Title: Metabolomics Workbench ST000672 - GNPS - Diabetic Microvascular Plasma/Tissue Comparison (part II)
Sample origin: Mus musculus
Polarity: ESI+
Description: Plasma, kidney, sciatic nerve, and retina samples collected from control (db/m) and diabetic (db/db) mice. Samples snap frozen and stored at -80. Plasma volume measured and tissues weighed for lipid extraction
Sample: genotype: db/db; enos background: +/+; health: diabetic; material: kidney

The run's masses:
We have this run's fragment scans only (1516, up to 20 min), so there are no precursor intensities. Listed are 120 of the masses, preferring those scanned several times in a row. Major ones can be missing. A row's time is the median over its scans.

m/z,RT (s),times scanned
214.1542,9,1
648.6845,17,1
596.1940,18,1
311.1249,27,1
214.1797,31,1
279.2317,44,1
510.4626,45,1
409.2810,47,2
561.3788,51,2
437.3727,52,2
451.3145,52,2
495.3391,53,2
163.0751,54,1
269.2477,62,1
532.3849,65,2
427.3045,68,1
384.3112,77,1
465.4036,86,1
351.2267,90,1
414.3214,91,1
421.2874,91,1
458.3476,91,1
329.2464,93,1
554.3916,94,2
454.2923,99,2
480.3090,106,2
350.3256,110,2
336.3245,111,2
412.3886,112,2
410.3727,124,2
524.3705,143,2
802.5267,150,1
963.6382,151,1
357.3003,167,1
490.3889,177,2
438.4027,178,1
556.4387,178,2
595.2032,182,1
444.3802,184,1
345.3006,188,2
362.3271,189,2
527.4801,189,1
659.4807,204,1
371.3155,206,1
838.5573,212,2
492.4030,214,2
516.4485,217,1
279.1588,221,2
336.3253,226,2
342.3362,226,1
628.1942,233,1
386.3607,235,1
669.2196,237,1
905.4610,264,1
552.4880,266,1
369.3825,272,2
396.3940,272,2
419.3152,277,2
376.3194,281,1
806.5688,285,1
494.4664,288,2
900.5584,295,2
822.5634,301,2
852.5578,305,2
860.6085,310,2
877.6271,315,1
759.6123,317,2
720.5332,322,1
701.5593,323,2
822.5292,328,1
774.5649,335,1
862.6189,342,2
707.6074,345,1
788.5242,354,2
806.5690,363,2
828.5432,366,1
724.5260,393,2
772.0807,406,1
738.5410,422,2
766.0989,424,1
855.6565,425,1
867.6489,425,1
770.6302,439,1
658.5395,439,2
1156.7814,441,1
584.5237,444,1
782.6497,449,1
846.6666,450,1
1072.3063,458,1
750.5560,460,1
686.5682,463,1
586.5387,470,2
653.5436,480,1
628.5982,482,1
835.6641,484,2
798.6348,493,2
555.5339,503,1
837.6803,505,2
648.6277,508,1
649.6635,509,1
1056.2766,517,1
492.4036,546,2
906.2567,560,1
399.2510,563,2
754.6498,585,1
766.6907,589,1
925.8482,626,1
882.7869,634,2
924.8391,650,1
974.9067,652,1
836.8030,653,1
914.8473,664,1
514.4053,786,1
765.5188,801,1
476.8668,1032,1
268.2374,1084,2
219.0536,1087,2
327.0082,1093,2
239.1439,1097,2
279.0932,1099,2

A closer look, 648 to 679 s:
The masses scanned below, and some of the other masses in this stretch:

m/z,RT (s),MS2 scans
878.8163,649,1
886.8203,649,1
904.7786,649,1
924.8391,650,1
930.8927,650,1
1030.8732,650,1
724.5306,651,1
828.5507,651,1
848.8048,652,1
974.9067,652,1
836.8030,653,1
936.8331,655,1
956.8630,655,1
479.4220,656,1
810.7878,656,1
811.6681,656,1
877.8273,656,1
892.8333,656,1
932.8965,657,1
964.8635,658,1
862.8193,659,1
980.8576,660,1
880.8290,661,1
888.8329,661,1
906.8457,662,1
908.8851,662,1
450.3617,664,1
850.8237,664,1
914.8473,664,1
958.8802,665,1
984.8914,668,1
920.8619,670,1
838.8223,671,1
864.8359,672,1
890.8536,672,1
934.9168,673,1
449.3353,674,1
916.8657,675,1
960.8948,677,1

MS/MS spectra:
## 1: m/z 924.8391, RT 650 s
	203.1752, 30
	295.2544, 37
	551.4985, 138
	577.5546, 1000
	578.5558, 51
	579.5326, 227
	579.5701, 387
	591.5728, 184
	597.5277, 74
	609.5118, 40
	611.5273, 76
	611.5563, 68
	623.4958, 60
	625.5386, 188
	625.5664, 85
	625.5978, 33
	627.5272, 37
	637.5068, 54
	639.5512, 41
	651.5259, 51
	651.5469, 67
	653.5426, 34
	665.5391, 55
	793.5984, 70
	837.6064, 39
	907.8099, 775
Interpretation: Likely formula C60H106O5 ([M+NH4]+, ion C60H110NO5+). Likely class: Glycerolipids.
Annotated peaks: 907.8099 C60H107O5+ loss of NH3; 597.5277 C40H69O3+; 591.5728 C39H75O3+; 579.5701 C38H75O3+; 577.5546 C38H73O3+

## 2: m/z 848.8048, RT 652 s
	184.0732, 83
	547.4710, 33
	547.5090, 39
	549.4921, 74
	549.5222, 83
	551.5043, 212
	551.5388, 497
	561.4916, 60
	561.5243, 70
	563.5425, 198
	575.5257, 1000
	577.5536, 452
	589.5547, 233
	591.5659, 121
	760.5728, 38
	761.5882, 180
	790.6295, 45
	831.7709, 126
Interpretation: Ion formula probably C54H106NO5+. Likely class: Glycerolipids.
Annotated peaks: 589.5547 C39H73O3+; 577.5536 C38H73O3+; 575.5257 C37H69NO3+•; 563.5425 C37H71O3+; 561.5243 C37H69O3+; 551.5388 C36H71O3+; 551.5043 C35H67O4+; 549.4921 C35H65O4+

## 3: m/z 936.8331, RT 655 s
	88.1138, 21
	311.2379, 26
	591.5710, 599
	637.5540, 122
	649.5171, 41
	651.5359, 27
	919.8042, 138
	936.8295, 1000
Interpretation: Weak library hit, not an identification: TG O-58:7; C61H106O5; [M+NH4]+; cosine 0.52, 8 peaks. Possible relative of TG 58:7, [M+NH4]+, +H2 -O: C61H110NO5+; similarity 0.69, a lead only.

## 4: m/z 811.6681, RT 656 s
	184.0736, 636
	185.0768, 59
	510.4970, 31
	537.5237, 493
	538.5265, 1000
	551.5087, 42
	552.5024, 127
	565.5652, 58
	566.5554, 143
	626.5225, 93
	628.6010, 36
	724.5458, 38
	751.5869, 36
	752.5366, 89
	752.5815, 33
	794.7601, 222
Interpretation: sphingomyelin; SM 42:3;O2; C47H91N2O6P; [M+H]+.
Annotated peaks: 565.5652 C36H73N2O2+; 537.5237 C35H69O3+; 184.0736 C5H15NO4P+

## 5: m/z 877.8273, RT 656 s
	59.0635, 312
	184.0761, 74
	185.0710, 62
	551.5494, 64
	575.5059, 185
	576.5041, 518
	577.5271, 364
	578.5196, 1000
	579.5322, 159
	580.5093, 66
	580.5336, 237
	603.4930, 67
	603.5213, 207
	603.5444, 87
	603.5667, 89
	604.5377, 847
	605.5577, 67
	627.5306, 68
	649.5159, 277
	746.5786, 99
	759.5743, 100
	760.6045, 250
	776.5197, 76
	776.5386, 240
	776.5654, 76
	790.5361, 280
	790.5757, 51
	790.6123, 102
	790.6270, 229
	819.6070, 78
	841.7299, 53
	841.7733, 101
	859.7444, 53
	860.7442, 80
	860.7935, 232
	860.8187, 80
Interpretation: Ion formula probably C55H109N2O5+. This ion alone may not settle the call.

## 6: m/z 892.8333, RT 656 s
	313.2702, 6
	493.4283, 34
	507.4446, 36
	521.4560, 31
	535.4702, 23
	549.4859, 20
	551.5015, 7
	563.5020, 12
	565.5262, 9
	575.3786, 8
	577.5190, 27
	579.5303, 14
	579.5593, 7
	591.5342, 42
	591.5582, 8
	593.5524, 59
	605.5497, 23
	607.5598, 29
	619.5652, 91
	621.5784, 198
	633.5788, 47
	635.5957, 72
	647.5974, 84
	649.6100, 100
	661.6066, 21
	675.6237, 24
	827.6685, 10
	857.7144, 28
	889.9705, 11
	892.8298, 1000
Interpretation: triacylglycerol; TG 53:1; C56H106O6; [M+NH4]+.
Annotated peaks: 892.8298 precursor; 647.5974 C42H79O4+; 635.5957 C41H79O4+; 619.5652 C40H75O4+; 605.5497 C39H73O4+; 593.5524 C38H73O4+; 591.5342 C38H71O4+; 577.5190 C37H69O4+; 563.5020 C36H67O4+; 549.4859 C35H65O4+; 535.4702 C34H63O4+; 521.4560 C33H61O4+; 507.4446 C32H59O4+; 493.4283 C31H57O4+

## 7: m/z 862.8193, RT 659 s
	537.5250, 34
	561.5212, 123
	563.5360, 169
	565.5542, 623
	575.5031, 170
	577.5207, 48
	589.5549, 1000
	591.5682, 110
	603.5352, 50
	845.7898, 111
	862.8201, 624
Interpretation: Ion formula probably C55H108NO5+.
Annotated peaks: 862.8201 precursor; 589.5549 C39H73O3+; 577.5207 C37H69O4+; 565.5542 C37H73O3+

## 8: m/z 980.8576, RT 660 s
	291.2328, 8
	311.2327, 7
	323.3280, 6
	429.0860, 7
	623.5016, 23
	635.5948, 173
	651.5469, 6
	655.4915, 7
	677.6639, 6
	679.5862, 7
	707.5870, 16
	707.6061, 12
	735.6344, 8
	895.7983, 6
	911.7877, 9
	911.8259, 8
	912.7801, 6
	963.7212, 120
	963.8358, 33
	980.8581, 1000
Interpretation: Ion formula C61H115NNaO6+; adduct and structure open. This ion alone may not settle the call.
Annotated peaks: 980.8581 precursor; 963.8358 C61H112NaO6+ loss of NH3; 655.4915 C39H68NaO6+; 635.5948 C39H80NaO4+; 623.5016 C39H68NaO4+; 291.2328 C19H31O2+

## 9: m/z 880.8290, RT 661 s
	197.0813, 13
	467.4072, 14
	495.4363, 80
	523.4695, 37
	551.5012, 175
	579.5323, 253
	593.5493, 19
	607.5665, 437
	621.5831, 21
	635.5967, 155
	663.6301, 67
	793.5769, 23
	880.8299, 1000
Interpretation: Lipid: TG 52:0 (C55H106O6, [M+NH4]+). Sum composition; the individual chains are not resolved.
Annotated peaks: 880.8299 precursor; 663.6301 C43H83O4+; 635.5967 C41H79O4+; 621.5831 C40H77O4+; 607.5665 C39H75O4+; 593.5493 C38H73O4+

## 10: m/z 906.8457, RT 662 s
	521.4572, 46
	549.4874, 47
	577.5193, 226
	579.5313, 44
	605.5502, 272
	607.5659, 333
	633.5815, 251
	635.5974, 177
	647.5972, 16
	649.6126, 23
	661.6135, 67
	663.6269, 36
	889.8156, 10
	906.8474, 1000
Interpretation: Lipid: TG 54:1 (C57H108O6, [M+NH4]+).
Annotated peaks: 906.8474 precursor; 663.6269 C43H83O4+; 661.6135 C43H81O4+; 649.6126 C42H81O4+; 647.5972 C42H79O4+; 635.5974 C41H79O4+; 633.5815 C41H77O4+; 607.5659 C39H75O4+; 605.5502 C39H73O4+; 577.5193 C37H69O4+; 549.4874 C35H65O4+; 521.4572 C33H61O4+

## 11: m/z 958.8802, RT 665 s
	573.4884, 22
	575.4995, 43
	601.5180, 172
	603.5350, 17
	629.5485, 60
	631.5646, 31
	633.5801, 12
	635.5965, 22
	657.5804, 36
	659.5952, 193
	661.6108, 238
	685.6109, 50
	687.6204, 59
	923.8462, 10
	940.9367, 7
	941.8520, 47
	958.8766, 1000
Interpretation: Ion formula C61H116NO6+; adduct and structure open. Likely class: Glycerolipids.
Annotated peaks: 958.8766 precursor; 941.8520 C61H113O6+ loss of NH3; 923.8462 C61H111O5+ loss of H2O + NH3; 687.6204 C44H81NO4+•; 685.6109 C45H81O4+; 661.6108 C43H81O4+; 659.5952 C43H79O4+; 657.5804 C43H77O4+; 635.5965 C41H79O4+; 633.5801 C41H77O4+; 631.5646 C41H75O4+; 629.5485 C41H73O4+; 603.5350 C39H71O4+; 601.5180 C39H69O4+; 573.4884 C37H65O4+

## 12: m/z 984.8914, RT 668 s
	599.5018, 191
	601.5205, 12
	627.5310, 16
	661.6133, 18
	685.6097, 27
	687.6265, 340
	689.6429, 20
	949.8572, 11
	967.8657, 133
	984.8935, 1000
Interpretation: Level 3: TG 60:4 | C63H114O6 | [M+NH4]+.
Annotated peaks: 984.8935 precursor; 967.8657 C63H115O6+ loss of NH3; 689.6429 C45H85O4+; 687.6265 C45H83O4+; 661.6133 C43H81O4+; 599.5018 C39H67O4+

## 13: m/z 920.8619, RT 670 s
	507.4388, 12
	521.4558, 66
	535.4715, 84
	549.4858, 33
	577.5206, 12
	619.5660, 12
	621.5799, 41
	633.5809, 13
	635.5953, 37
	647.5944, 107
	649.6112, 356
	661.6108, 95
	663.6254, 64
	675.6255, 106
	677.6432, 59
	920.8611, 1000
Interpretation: triacylglycerol; TG 55:1; C58H110O6; [M+NH4]+. Only the total of carbons and double bonds is known.
Annotated peaks: 920.8611 precursor; 677.6432 C44H85O4+; 661.6108 C43H81O4+; 649.6112 C42H81O4+; 635.5953 C41H79O4+; 621.5799 C40H77O4+; 549.4858 C35H65O4+; 535.4715 C34H63O4+; 521.4558 C33H61O4+

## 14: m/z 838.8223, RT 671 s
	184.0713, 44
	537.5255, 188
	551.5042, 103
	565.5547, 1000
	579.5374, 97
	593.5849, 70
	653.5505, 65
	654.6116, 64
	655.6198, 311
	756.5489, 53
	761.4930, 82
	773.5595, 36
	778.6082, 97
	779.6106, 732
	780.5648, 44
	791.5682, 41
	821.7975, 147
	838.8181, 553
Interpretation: Ion formula probably C53H108NO5+.
Annotated peaks: 838.8181 precursor; 821.7975 C53H105O5+ loss of NH3; 593.5849 C39H77O3+; 565.5547 C37H73O3+; 537.5255 C35H69O3+

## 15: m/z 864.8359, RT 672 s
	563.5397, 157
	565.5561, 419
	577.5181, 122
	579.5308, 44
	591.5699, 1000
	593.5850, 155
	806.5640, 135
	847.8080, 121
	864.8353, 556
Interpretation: Ion formula probably C55H110NO5+.
Annotated peaks: 864.8353 precursor; 593.5850 C39H77O3+; 591.5699 C39H75O3+; 565.5561 C37H73O3+; 563.5397 C37H71O3+

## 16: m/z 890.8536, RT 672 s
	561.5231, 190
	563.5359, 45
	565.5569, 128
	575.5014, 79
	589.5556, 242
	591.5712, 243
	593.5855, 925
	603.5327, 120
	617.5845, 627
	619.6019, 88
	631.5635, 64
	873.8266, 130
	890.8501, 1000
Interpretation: Ion formula probably C57H112NO5+.
Annotated peaks: 890.8501 precursor; 873.8266 C57H109O5+ loss of NH3; 619.6019 C41H79O3+; 617.5845 C41H77O3+; 593.5855 C39H77O3+; 591.5712 C39H75O3+; 589.5556 C39H73O3+; 565.5569 C37H73O3+; 561.5231 C37H69O3+

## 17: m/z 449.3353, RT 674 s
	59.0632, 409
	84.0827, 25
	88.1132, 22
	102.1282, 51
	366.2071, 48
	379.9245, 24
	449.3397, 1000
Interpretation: Fragments with one fitting formula: 102.1282 C6H16N+, 88.1132 C5H14N+.

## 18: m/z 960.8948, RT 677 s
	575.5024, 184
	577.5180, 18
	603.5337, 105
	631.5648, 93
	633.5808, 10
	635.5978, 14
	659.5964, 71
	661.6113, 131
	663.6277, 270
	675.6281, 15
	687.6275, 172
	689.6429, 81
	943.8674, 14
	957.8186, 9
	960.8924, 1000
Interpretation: triacylglycerol; TG 58:2; C61H114O6; [M+NH4]+. Only the total of carbons and double bonds is known.
Annotated peaks: 960.8924 precursor; 943.8674 C61H115O6+ loss of NH3; 689.6429 C45H85O4+; 687.6275 C45H83O4+; 675.6281 C44H83O4+; 663.6277 C43H83O4+; 661.6113 C43H81O4+; 659.5964 C43H79O4+; 635.5978 C41H79O4+; 631.5648 C41H75O4+; 603.5337 C39H71O4+; 577.5180 C37H69O4+; 575.5024 C37H67O4+

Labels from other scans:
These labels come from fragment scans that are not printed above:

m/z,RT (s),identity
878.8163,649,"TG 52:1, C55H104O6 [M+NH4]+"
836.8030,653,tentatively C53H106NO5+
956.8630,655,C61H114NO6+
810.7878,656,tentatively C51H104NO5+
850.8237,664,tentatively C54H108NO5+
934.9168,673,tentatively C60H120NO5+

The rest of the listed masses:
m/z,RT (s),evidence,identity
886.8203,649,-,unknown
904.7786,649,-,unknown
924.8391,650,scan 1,probably C60H106O5 [M+NH4]+
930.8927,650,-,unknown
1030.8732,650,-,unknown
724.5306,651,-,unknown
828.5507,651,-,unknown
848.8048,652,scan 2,tentatively C54H106NO5+
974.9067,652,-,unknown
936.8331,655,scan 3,unknown
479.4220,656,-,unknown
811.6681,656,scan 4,"SM 42:3;O2, C47H91N2O6P [M+H]+"
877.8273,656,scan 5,tentatively C55H109N2O5+
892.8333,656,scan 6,"TG 53:1, C56H106O6 [M+NH4]+"
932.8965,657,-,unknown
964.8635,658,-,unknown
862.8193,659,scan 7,tentatively C55H108NO5+
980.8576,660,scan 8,probably C61H115NNaO6+
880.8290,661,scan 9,"TG 52:0, C55H106O6 [M+NH4]+"
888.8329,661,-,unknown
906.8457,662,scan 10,"TG 54:1, C57H108O6 [M+NH4]+"
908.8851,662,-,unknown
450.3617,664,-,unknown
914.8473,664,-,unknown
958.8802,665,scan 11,C61H116NO6+
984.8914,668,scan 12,"TG 60:4, C63H114O6 [M+NH4]+"
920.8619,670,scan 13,"TG 55:1, C58H110O6 [M+NH4]+"
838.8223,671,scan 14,tentatively C53H108NO5+
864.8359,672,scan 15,tentatively C55H110NO5+
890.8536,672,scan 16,tentatively C57H112NO5+
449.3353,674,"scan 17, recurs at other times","unknown (perhaps background, or a peak's tail)"
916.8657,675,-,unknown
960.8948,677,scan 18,"TG 58:2, C61H114O6 [M+NH4]+"